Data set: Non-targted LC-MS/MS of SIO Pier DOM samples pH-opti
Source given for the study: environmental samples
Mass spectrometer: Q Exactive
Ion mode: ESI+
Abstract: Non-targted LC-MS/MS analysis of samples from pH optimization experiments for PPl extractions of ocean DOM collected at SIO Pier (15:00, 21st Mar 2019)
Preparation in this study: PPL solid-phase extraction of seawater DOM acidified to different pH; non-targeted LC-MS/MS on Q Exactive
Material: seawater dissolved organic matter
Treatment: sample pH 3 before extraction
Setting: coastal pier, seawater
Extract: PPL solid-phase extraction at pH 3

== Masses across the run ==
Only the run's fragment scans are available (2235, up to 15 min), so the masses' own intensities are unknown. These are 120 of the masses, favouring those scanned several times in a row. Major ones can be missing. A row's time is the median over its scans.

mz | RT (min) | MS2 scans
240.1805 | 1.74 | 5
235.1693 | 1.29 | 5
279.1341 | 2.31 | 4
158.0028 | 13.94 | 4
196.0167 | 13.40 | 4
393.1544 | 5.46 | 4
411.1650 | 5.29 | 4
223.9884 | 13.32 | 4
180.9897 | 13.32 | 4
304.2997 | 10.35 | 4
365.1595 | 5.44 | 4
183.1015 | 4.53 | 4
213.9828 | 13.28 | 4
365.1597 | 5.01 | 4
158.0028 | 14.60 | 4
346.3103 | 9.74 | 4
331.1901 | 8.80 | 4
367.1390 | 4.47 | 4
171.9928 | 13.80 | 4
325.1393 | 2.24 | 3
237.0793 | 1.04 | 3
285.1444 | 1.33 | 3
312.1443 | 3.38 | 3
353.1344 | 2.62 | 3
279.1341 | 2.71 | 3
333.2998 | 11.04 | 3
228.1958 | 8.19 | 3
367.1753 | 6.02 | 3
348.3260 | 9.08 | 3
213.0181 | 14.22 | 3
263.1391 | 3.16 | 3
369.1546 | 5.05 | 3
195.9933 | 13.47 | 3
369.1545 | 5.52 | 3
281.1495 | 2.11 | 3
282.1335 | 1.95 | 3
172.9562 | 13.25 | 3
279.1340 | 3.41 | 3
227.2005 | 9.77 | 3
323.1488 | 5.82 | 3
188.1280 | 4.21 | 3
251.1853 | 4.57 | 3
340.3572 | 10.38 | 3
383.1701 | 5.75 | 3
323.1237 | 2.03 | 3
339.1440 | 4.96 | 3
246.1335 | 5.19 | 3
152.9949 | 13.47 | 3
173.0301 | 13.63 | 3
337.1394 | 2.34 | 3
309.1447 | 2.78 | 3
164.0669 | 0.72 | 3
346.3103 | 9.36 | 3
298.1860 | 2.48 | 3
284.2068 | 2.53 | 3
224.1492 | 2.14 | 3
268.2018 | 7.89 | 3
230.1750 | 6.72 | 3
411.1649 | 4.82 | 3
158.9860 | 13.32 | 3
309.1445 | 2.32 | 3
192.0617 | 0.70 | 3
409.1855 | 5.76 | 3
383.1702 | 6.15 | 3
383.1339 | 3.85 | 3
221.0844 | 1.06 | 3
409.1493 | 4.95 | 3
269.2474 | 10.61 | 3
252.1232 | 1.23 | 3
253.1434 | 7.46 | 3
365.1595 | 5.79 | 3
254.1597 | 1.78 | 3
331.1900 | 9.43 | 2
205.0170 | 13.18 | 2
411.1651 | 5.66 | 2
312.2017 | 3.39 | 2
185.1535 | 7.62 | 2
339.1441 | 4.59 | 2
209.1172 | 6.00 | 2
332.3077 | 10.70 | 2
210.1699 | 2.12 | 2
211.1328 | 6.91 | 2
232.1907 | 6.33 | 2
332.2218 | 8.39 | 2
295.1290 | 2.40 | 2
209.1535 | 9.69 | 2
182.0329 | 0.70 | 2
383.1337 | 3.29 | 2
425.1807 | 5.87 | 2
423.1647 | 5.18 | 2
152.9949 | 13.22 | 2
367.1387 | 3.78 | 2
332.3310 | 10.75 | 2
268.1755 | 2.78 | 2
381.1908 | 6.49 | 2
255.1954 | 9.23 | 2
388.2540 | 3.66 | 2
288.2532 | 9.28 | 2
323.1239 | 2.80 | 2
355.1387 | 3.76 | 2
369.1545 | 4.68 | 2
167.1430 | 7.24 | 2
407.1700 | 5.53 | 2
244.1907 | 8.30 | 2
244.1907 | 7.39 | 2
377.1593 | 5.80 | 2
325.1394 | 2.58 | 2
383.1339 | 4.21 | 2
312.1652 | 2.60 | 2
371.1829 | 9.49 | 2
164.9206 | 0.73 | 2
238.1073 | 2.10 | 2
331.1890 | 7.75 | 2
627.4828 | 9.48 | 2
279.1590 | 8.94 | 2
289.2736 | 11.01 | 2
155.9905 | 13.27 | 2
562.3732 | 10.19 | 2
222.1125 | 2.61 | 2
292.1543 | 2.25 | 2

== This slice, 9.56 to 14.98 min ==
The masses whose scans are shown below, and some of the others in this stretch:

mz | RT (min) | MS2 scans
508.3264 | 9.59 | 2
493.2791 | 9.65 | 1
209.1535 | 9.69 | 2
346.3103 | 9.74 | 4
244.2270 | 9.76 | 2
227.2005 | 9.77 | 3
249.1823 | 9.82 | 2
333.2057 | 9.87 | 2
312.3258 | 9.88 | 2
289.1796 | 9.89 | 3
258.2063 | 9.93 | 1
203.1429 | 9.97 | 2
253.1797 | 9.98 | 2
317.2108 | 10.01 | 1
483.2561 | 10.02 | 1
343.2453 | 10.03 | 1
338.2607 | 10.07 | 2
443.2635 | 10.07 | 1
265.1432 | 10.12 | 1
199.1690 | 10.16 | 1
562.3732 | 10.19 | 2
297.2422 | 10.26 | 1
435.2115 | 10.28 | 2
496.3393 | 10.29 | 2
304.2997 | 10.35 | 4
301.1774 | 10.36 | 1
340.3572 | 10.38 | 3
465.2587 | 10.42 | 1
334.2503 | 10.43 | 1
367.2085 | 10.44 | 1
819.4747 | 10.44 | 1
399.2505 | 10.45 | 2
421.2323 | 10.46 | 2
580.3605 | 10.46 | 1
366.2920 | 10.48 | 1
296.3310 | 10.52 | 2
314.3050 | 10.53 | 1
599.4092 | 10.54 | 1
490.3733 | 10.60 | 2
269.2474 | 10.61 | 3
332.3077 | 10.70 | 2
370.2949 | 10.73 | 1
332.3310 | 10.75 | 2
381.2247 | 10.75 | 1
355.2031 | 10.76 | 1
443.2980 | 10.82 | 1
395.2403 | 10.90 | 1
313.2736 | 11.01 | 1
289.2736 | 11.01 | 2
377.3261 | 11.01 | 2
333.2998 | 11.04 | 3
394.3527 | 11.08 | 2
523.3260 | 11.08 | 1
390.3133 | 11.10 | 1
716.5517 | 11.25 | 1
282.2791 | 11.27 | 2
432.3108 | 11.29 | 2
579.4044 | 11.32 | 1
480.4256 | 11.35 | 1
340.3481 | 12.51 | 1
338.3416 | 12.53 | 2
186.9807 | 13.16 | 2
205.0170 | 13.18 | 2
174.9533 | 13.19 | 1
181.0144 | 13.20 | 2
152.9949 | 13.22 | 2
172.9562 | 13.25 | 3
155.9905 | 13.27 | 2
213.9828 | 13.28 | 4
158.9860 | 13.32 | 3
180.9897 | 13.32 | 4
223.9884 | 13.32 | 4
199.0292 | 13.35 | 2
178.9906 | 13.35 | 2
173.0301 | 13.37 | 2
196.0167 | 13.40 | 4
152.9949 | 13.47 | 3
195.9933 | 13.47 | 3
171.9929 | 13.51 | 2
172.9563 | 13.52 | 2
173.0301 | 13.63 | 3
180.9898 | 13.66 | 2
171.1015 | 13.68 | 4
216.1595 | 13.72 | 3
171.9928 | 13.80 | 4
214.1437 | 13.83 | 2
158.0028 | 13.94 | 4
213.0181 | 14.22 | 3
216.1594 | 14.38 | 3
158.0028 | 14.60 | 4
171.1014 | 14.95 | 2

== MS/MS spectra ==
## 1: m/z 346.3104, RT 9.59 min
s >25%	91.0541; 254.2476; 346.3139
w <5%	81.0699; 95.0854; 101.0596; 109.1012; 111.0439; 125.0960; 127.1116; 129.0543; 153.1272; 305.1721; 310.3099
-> Ranked ion formulas (unconfirmed): C23H40NO+ 0.85. The first would be C23H39NO as [M+H]+. Under C23H40NO+: assigned ions: 254.2476 C16H32NO+, 127.1116 C8H15O+, 91.0541 C7H7+, 81.0699 C6H9+.

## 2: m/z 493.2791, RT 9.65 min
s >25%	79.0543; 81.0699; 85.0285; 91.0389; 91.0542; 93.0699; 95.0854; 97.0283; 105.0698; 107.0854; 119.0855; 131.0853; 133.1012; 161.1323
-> Ranked ion formulas (unconfirmed): C27H41O8+ 0.87. Under C27H41O8+: assigned ions: 161.1323 C12H17+, 133.1012 C10H13+, 131.0853 C10H11+, 119.0855 C9H11+, 107.0854 C8H11+, 105.0698 C8H9+, 97.0283 C5H5O2+, 95.0854 C7H11+, 93.0699 C7H9+, 91.0542 C7H7+, 91.0389 C3H7O3+, 85.0285 C4H5O2+, 81.0699 C6H9+, 79.0543 C6H7+.

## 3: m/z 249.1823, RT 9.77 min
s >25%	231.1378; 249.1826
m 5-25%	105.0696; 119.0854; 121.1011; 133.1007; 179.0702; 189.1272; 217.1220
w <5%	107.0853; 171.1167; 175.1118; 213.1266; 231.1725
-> Composition C14H26NaO2+; not identified further. This ion alone may not settle the call.

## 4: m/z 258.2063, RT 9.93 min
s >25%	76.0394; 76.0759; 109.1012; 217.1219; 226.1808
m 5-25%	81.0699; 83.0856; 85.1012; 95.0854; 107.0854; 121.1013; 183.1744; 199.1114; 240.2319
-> [M+H]+ of C14H27NO3; probably N-Lauroylglycine, CCCCCCCCCCCC(=O)NCC(=O)O or a near isomer. (p = 0.76).
Peak assignments: 76.0394 C2H6NO2+; 76.0759 C3H10NO+; 81.0699 C6H9+; 83.0856 C6H11+; 85.1012 C6H13+; 95.0854 C7H11+; 107.0854 C8H11+; 109.1012 C8H13+; 121.1013 C9H13+; 183.1744 C12H23O+ (C2H5NO2 lost); 226.1808 C13H24NO2+ (CH4O lost)

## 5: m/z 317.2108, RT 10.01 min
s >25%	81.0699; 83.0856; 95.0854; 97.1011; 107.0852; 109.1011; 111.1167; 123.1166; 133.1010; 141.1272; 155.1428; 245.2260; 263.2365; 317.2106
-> Ion formula probably C20H29O3+. (p = 0.56).
Peak assignments: 81.0699 C6H9+; 83.0856 C6H11+; 95.0854 C7H11+; 97.1011 C7H13+; 107.0852 C8H11+; 109.1011 C8H13+; 111.1167 C8H15+; 123.1166 C9H15+; 133.1010 C10H13+; 141.1272 C9H17O+; 155.1428 C10H19O+; 245.2260 C18H29+ (C2O3 lost); 317.2106 C20H29O3+ precursor

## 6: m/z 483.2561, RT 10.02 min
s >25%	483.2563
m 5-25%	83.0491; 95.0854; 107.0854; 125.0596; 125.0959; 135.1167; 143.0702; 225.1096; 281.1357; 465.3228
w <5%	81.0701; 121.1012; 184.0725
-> Ion formula probably C23H40NaO9+. This ion alone may not settle the call. (p = 0.58).
Peak assignments: 81.0701 C6H9+; 83.0491 C5H7O+; 95.0854 C7H11+; 107.0854 C8H11+; 121.1012 C9H13+; 125.0596 C7H9O2+; 125.0959 C8H13O+; 135.1167 C10H15+; 143.0702 C7H11O3+; 225.1096 C10H18NaO4+; 281.1357 C13H22NaO5+; 483.2563 C23H40NaO9+ precursor

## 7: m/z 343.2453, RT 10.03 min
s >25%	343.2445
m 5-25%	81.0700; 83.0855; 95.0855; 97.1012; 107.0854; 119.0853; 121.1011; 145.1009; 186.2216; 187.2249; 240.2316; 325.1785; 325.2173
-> Small ions: 145.1009 C11H13+, 121.1011 C9H13+, 119.0853 C9H11+, 107.0854 C8H11+, 97.1012 C7H13+, 95.0855 C7H11+, 83.0855 C6H11+, 81.0700 C6H9+.

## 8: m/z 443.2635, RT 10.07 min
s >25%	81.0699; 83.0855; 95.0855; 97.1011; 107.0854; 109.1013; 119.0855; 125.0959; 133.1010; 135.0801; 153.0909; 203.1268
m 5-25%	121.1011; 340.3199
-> Likely formula C23H38O8 ([M+H]+, ion C23H39O8+). (p = 0.82).
Peak assignments: 81.0699 C6H9+; 83.0855 C6H11+; 95.0855 C7H11+; 97.1011 C7H13+; 107.0854 C8H11+; 109.1013 C8H13+; 119.0855 C9H11+; 121.1011 C9H13+; 125.0959 C8H13O+; 133.1010 C10H13+; 135.0801 C9H11O+; 153.0909 C9H13O2+; 203.1268 C10H19O4+

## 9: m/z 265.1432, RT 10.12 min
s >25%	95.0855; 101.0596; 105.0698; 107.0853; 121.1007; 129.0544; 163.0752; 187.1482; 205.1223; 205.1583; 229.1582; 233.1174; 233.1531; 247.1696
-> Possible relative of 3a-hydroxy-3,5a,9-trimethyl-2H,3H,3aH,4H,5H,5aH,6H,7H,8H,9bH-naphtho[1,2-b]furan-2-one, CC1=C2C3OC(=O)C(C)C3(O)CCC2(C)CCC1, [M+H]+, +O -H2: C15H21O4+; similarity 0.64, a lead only. Ranked ion formulas (unconfirmed): C15H21O4+ 0.75. Under C15H21O4+: assigned ions: 233.1174 C14H17O3+, 205.1223 C13H17O2+, 187.1482 C14H19+, 163.0752 C10H11O2+, 129.0544 C6H9O3+, 121.1007 C9H13+, 107.0853 C8H11+, 105.0698 C8H9+, 101.0596 C5H9O2+, 95.0855 C7H11+. Neutral losses: CH4O to 233.1174, C2H4O2 to 205.1223.

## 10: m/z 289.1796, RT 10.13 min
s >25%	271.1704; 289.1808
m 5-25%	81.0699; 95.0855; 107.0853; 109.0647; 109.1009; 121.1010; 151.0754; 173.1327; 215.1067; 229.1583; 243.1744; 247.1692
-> Composition C18H25O3+; not identified further. (p = 0.98).
Peak assignments: 81.0699 C6H9+; 95.0855 C7H11+; 107.0853 C8H11+; 109.0647 C7H9O+; 109.1009 C8H13+; 121.1010 C9H13+; 151.0754 C9H11O2+; 173.1327 C13H17+; 215.1067 C14H15O2+ (C4H10O lost); 229.1583 C16H21O+ (C2H4O2 lost); 243.1744 C17H23O+ (CH2O2 lost); 247.1692 C16H23O2+ (C2H2O lost); 289.1808 C18H25O3+ precursor
Structure candidates, most likely first: 0.04 CC(=O)C=CC=C(C)C=CC1=C(C)C(=O)C(O)CC1(C)C as [M+H]+; 0.04 Hynapene B, CC1=C(C=CC=CC(=O)O)C2C(C)CC(C)CC2CC1=O as [M+H]+; 0.03 CC(C=CC1(O)C(C)=C(C(C)C)C(=O)CC1(C)C)=CC(=O)O as [M+H-H2O]+; 0.89 not listed

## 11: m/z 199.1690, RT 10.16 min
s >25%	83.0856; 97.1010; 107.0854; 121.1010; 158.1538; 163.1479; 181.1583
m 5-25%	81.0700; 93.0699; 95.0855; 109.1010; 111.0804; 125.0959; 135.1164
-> [M+H]+ of C12H22O2; best candidate, uncertain: 5-Dodecanolide, CCCCCCCC1CCCC(=O)O1. (p = 0.67). Class: Lactones.
Peak assignments: 81.0700 C6H9+; 83.0856 C6H11+; 93.0699 C7H9+; 95.0855 C7H11+; 97.1010 C7H13+; 107.0854 C8H11+; 109.1010 C8H13+ (C4H10O2 lost); 111.0804 C7H11O+ (C5H12O lost); 121.1010 C9H13+; 125.0959 C8H13O+ (C4H10O lost); 135.1164 C10H15+; 163.1479 C12H19+ (2 H2O lost); 181.1583 C12H21O+ (H2O lost)
Structure candidates for C12H22O2 [M+H]+, most likely first: 0.67 5-Dodecanolide, CCCCCCCC1CCCC(=O)O1; 0.05 gamma-Dodecalactone, CCCCCCCCC1CCC(=O)O1; 0.05 7-Hexyloxepan-2-one, CCCCCCC1CCCCC(=O)O1; 0.23 not listed

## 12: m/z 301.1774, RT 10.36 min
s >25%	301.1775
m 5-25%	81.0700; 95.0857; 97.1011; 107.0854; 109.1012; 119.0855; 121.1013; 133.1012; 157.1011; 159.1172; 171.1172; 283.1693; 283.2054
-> Ion formula probably C17H26NaO3+. This ion alone may not settle the call. (p = 0.69).
Peak assignments: 81.0700 C6H9+; 95.0857 C7H11+; 97.1011 C7H13+; 107.0854 C8H11+; 109.1012 C8H13+; 119.0855 C9H11+; 121.1013 C9H13+; 133.1012 C10H13+; 157.1011 C12H13+; 159.1172 C12H15+; 171.1172 C13H15+; 301.1775 C17H26NaO3+ precursor

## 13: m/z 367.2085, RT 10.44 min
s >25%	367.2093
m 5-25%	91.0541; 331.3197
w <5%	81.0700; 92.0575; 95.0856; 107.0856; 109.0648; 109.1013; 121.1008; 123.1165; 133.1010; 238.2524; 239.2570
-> Small ions: 133.1010 C10H13+, 123.1165 C9H15+, 121.1008 C9H13+, 109.1013 C8H13+, 109.0648 C7H9O+, 107.0856 C8H11+, 95.0856 C7H11+, 91.0541 C7H7+, 81.0700 C6H9+.

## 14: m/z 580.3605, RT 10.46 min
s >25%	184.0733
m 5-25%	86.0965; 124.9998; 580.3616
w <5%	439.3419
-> Likely formula C28H54NO9P ([M+H]+, ion C28H55NO9P+). (p = 0.93).
Peak assignments: 86.0965 C5H12N+; 124.9998 C2H6O4P+; 184.0733 C5H15NO4P+; 580.3616 C28H55NO9P+ precursor

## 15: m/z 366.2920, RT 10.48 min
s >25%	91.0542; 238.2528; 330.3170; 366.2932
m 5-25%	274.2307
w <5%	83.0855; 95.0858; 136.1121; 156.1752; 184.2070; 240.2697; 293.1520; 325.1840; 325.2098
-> Likely formula C23H40ClN ([M+H]+, ion C23H41ClN+).

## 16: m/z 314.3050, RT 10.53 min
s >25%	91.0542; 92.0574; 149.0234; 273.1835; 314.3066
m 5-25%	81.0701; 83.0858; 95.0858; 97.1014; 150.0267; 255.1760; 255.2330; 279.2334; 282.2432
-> Composition C19H40NO2+; not identified further.

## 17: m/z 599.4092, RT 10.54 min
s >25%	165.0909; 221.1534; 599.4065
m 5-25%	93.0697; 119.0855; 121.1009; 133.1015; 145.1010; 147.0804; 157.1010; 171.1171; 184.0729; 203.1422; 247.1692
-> Ion formula probably C40H55O4+. (p = 0.81).
Peak assignments: 93.0697 C7H9+; 119.0855 C9H11+; 121.1009 C9H13+; 133.1015 C10H13+; 145.1010 C11H13+; 147.0804 C10H11O+; 157.1010 C12H13+; 165.0909 C10H13O2+; 171.1171 C13H15+; 203.1422 C14H19O+; 221.1534 C14H21O2+; 247.1692 C16H23O2+; 599.4065 C40H55O4+ precursor

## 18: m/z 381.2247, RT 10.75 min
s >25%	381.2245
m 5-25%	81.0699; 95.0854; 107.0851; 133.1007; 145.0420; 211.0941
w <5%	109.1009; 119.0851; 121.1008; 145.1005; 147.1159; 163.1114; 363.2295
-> Ranked ion formulas (unconfirmed): C19H34NaO6+ 0.13. Small ions: 163.1114 C11H15O+, 133.1007 C10H13+, 121.1008 C9H13+, 119.0851 C9H11+, 109.1009 C8H13+, 107.0851 C8H11+, 95.0854 C7H11+, 81.0699 C6H9+.

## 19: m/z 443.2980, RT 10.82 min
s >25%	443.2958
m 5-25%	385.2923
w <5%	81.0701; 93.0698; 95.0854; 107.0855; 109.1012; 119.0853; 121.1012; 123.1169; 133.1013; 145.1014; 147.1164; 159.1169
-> Ranked ion formulas (unconfirmed): C22H44NaO7+ 0.15. Small ions: 159.1169 C12H15+, 147.1164 C11H15+, 145.1014 C11H13+, 133.1013 C10H13+, 123.1169 C9H15+, 121.1012 C9H13+, 119.0853 C9H11+, 109.1012 C8H13+, 107.0855 C8H11+, 95.0854 C7H11+, 93.0698 C7H9+, 81.0701 C6H9+.

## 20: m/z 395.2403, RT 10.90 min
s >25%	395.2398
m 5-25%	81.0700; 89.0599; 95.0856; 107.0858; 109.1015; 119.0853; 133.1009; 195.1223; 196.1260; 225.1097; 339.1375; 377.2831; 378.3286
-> Small ions: 133.1009 C10H13+, 119.0853 C9H11+, 109.1015 C8H13+, 107.0858 C8H11+, 95.0856 C7H11+, 89.0599 C4H9O2+, 81.0700 C6H9+.

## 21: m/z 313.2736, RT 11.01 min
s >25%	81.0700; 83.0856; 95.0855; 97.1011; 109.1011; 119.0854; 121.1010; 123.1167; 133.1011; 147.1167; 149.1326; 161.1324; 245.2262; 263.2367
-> Likely the lipid FA 18:1;O methyl ester (C19H36O3, [M+H]+). (p = 0.75).
Peak assignments: 81.0700 C6H9+; 83.0856 C6H11+; 95.0855 C7H11+; 97.1011 C7H13+; 109.1011 C8H13+; 119.0854 C9H11+; 121.1010 C9H13+; 123.1167 C9H15+; 133.1011 C10H13+; 147.1167 C11H15+; 149.1326 C11H17+; 161.1324 C12H17+; 245.2262 C18H29+; 263.2367 C18H31O+

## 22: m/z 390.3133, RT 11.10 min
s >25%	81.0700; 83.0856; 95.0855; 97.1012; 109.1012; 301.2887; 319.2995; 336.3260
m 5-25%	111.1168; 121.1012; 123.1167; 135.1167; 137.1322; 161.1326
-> Small ions: 161.1326 C12H17+, 137.1322 C10H17+, 135.1167 C10H15+, 123.1167 C9H15+, 121.1012 C9H13+, 111.1168 C8H15+, 109.1012 C8H13+, 97.1012 C7H13+, 95.0855 C7H11+, 83.0856 C6H11+, 81.0700 C6H9+.

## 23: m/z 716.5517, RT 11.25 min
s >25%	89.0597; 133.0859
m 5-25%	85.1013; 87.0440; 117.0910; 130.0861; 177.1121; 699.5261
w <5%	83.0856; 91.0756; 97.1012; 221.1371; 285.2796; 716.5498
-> Tentatively CCCCCCCCCCCCCCOCCOCCOCCOCCOCCOCCOCCOCCOCCOCCOCCO or a related isomer (C36H74O12, [M+NH4]+). (p = 0.69). Class: Organooxygen compounds.
Peak assignments: 83.0856 C6H11+; 85.1013 C6H13+; 87.0440 C4H7O2+; 89.0597 C4H9O2+; 97.1012 C7H13+; 117.0910 C6H13O2+; 133.0859 C6H13O3+; 177.1121 C8H17O4+; 699.5261 C36H75O12+ (NH3 lost); 716.5498 C36H78NO12+ precursor

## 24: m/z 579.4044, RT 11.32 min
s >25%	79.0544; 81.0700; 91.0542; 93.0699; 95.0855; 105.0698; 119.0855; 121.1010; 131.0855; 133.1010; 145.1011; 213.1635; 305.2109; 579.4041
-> Ranked ion formulas (unconfirmed): C37H55O5+ 0.87. Under C37H55O5+: assigned product ions: 305.2109 C19H29O3+, 213.1635 C16H21+, 145.1011 C11H13+, 133.1010 C10H13+, 131.0855 C10H11+, 121.1010 C9H13+, 119.0855 C9H11+, 105.0698 C8H9+, 95.0855 C7H11+, 93.0699 C7H9+, 91.0542 C7H7+, 81.0700 C6H9+, 79.0544 C6H7+.

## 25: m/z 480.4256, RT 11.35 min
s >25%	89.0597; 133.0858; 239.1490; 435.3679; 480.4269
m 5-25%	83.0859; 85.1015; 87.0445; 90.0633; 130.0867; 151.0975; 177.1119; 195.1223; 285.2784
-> Tentatively 2-[2-[2-[2-(2-hexadecoxyethoxy)ethoxy]ethoxy]ethoxy]ethanol, CCCCCCCCCCCCCCCCOCCOCCOCCOCCOCCO or a related isomer (C26H54O6, [M+NH4]+). (p = 0.55).
Peak assignments: 83.0859 C6H11+; 85.1015 C6H13+; 87.0445 C4H7O2+; 195.1223 C8H19O5+; 239.1490 C10H23O6+; 435.3679 C24H51O6+ (C2H7N lost); 480.4269 C26H58NO6+ precursor

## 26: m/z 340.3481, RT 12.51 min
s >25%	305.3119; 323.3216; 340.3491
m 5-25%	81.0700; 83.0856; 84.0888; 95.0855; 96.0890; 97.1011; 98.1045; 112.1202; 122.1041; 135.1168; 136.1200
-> Composition C22H44NO+; not identified further. What was isolated is the M+2 isotope of that ion.

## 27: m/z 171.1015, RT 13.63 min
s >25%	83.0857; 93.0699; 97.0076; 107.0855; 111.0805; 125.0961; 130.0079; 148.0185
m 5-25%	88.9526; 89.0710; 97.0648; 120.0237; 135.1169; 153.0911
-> Likely formula C9H14O3 ([M+H]+, ion C9H15O3+). (p = 0.87).
Peak assignments: 83.0857 C6H11+ (C3H4O3 lost); 93.0699 C7H9+ (C2H6O3 lost); 97.0648 C6H9O+ (C3H6O2 lost); 107.0855 C8H11+ (CH2O2 + H2O lost); 111.0805 C7H11O+ (C2H4O2 lost); 125.0961 C8H13O+ (CH2O2 lost); 153.0911 C9H13O2+ (H2O lost)

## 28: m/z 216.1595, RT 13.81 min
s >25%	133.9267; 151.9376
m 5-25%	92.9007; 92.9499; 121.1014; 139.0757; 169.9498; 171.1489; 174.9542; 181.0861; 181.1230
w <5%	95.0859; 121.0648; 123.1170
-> Ion formula probably C11H22NO3+. Much of the strong signal is not assigned to this ion.

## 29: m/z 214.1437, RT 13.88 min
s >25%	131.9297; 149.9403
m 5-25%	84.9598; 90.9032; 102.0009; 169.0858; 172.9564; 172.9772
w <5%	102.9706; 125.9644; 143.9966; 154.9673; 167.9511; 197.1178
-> Likely formula C11H16O3 ([M+NH4]+, ion C11H20NO3+). Much of the strong signal is not assigned to this ion.

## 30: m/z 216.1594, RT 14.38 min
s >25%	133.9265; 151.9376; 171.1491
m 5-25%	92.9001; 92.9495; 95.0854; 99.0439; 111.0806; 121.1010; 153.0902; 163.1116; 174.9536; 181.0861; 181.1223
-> Ion formula probably C11H22NO3+. Much of the strong signal is not assigned to this ion.

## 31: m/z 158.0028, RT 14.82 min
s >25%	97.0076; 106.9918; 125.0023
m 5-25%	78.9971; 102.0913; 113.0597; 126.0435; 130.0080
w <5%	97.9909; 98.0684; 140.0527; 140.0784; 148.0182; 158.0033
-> Unassigned.

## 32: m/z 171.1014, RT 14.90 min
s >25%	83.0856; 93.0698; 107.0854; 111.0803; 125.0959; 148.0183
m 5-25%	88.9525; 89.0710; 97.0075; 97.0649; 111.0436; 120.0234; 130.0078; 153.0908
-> Likely formula C9H14O3 ([M+H]+, ion C9H15O3+). (p = 0.87).
Peak assignments: 83.0856 C6H11+ (C3H4O3 lost); 93.0698 C7H9+ (C2H6O3 lost); 97.0649 C6H9O+ (C3H6O2 lost); 107.0854 C8H11+ (CH2O2 + H2O lost); 111.0436 C6H7O2+ (C3H8O lost); 111.0803 C7H11O+ (C2H4O2 lost); 125.0959 C8H13O+ (CH2O2 lost); 153.0908 C9H13O2+ (H2O lost)

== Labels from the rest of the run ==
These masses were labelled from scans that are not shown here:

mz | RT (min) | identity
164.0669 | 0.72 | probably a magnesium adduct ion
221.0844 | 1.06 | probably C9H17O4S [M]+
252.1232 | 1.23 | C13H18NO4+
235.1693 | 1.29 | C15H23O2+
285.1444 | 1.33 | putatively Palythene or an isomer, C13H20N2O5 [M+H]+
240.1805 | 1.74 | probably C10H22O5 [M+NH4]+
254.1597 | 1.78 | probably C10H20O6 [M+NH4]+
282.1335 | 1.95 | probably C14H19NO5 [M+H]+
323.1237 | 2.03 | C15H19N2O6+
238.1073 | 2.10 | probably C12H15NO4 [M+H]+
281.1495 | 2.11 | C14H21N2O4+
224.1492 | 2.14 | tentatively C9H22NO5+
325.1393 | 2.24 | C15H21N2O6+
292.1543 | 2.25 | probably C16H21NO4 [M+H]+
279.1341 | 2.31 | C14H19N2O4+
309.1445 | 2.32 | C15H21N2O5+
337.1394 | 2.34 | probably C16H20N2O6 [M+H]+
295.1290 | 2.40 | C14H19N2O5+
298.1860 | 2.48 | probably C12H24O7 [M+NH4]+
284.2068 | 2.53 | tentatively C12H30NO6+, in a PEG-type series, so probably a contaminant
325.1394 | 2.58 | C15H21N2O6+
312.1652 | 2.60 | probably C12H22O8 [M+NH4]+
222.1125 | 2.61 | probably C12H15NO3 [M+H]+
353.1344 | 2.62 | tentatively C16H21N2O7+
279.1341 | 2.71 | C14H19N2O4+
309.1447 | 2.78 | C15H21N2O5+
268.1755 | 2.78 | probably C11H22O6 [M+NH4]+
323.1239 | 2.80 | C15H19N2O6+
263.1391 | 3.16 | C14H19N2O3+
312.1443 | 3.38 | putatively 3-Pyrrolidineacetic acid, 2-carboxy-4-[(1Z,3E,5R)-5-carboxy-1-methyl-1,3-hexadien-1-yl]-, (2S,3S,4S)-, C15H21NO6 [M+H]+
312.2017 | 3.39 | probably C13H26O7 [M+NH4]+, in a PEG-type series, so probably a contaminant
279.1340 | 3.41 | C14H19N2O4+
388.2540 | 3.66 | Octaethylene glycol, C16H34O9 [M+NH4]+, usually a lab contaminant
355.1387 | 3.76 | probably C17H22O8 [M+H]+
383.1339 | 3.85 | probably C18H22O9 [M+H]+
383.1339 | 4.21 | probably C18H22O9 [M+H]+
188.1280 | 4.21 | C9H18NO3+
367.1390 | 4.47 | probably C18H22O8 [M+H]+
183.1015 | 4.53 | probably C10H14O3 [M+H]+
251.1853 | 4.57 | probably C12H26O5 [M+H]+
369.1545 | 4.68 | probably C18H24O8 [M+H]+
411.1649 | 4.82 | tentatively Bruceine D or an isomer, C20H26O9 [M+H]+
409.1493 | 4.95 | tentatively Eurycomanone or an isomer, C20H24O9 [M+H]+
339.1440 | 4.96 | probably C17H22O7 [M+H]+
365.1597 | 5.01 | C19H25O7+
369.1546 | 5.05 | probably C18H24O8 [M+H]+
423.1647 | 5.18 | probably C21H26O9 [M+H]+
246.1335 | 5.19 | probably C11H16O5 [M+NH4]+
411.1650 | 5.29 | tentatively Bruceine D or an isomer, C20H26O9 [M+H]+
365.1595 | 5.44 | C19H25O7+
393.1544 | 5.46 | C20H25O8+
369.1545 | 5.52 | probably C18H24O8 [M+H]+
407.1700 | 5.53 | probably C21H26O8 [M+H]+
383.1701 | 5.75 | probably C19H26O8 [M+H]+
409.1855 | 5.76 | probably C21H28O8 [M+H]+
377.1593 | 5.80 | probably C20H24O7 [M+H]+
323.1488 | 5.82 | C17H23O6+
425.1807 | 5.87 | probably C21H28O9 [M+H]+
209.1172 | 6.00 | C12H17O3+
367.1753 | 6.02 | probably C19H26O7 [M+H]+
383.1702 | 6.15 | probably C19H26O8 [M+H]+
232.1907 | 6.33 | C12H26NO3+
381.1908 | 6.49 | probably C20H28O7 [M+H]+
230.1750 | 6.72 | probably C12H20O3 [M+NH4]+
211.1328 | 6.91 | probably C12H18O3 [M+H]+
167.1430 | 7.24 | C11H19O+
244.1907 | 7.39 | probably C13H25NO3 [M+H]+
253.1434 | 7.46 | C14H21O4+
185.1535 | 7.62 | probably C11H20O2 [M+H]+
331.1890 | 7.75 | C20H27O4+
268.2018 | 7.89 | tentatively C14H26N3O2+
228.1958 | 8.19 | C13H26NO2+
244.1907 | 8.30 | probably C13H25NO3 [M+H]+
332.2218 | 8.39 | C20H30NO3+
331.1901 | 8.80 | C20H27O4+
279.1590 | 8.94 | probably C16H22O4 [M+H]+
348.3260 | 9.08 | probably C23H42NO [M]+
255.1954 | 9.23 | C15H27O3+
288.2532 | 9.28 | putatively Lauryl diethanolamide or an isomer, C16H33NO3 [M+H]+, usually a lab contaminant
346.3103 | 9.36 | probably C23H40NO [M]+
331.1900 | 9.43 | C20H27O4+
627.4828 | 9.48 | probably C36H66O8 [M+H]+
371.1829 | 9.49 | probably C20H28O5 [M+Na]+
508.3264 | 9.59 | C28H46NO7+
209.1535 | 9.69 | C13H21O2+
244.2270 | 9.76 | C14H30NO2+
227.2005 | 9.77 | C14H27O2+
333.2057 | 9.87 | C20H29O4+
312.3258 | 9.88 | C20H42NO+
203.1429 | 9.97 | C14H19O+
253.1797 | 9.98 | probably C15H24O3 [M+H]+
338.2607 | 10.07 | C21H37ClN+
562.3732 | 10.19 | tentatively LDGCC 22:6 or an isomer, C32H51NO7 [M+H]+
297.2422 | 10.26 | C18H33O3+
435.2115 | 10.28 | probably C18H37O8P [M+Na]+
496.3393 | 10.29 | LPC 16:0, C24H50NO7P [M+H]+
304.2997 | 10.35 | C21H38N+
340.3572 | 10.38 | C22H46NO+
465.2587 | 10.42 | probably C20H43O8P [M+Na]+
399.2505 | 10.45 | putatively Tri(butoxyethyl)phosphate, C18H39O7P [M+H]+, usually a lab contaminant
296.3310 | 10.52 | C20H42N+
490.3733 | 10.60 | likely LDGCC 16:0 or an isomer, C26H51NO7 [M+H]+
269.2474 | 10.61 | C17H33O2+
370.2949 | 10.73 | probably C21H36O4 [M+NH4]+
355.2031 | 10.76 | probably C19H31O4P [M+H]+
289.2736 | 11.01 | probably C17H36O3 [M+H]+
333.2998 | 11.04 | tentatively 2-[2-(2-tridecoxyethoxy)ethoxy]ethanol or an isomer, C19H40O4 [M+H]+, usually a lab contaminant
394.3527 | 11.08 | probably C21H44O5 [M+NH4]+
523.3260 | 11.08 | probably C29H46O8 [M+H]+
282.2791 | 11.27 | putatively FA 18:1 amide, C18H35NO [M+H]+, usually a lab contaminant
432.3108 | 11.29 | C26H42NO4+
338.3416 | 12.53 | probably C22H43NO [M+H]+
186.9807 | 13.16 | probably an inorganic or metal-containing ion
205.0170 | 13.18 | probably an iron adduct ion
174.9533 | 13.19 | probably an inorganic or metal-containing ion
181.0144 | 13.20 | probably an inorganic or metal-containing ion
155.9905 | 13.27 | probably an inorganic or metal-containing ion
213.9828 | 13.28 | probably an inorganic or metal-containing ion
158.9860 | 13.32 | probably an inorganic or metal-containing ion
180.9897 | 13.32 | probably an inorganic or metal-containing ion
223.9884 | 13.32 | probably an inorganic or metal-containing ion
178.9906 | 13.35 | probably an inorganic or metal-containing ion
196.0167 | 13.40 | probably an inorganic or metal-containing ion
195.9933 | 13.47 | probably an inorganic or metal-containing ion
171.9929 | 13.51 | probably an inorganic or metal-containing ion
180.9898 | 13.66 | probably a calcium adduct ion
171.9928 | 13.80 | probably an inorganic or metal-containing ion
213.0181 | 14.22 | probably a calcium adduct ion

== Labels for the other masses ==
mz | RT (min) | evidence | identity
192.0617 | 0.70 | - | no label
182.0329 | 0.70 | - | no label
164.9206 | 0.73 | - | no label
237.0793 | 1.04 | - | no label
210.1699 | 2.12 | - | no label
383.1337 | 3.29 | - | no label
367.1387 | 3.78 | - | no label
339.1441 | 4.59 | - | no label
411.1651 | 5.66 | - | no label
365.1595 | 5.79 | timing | probably [M+H-H2O]+ of the molecule that gives 383.1701 (C19H26O8)
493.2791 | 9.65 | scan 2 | no label
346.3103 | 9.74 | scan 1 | no label
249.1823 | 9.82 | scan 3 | probably C14H26NaO2+
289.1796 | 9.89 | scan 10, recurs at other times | C18H25O3+ (perhaps background, or a peak's tail)
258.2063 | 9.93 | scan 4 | likely N-Lauroylglycine or an isomer, C14H27NO3 [M+H]+
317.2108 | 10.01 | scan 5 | tentatively C20H29O3+
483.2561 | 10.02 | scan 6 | tentatively C23H40NaO9+
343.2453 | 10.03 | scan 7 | no label
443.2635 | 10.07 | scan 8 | probably C23H38O8 [M+H]+
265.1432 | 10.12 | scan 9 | no label
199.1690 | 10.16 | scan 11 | tentatively 5-Dodecanolide, C12H22O2 [M+H]+
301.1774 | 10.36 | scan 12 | tentatively C17H26NaO3+
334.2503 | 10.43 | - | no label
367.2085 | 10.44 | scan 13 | no label
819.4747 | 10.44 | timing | probably [2M+Na]+ of the molecule that gives 399.2505 (putatively Tri(butoxyethyl)phosphate), usually a lab contaminant
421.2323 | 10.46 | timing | probably [M+Na]+ of the molecule that gives 399.2505 (putatively Tri(butoxyethyl)phosphate), usually a lab contaminant
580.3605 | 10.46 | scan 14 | probably C28H54NO9P [M+H]+
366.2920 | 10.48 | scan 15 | probably C23H40ClN [M+H]+
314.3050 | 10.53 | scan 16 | probably C19H40NO2+
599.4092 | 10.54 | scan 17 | tentatively C40H55O4+
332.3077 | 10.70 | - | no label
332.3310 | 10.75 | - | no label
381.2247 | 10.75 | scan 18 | no label
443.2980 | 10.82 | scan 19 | no label
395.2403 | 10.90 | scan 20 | no label
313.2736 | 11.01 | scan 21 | likely FA 18:1;O methyl ester, C19H36O3 [M+H]+
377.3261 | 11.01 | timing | probably [M+H]+ of the molecule that gives 394.3527 (C21H44O5)
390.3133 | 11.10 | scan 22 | no label
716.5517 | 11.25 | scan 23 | tentatively CCCCCCCCCCCCCCOCCOCCOCCOCCOCCOCCOCCOCCOCCOCCOCCO or an isomer, C36H74O12 [M+NH4]+, usually a lab contaminant
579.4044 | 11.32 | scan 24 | no label
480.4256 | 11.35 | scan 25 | tentatively 2-[2-[2-[2-(2-hexadecoxyethoxy)ethoxy]ethoxy]ethoxy]ethanol or an isomer, C26H54O6 [M+NH4]+, usually a lab contaminant
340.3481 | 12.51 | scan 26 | perhaps an isotope peak of C22H44NO+
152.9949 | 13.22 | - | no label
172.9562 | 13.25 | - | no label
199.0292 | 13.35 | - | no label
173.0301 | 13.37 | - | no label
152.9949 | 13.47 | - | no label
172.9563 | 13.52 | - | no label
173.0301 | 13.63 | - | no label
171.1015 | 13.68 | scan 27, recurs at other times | probably C9H14O3 [M+H]+ (perhaps background, or a peak's tail)
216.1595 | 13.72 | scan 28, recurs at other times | tentatively C11H22NO3+ (the spectrum may be mixed) (perhaps background, or a peak's tail)
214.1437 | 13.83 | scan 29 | probably C11H16O3 [M+NH4]+ (the spectrum may be mixed)
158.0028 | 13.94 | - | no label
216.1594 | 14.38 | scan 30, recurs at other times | tentatively C11H22NO3+ (the spectrum may be mixed) (perhaps background, or a peak's tail)
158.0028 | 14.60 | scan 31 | no label
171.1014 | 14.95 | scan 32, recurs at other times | probably C9H14O3 [M+H]+ (perhaps background, or a peak's tail)

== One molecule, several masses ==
- At 5.75 min, 2 masses probably come from one molecule, C19H26O8: 383.1701 [M+H]+ and 365.1595 [M+H-H2O]+.
- At 10.45 min, 3 masses probably come from one molecule, putatively Tri(butoxyethyl)phosphate (C18H39O7P), usually a lab contaminant: 399.2505 [M+H]+, 421.2323 [M+Na]+ and 819.4747 [2M+Na]+.
- At 11.08 min, 2 masses probably come from one molecule, C21H44O5: 394.3527 [M+NH4]+ and 377.3261 [M+H]+.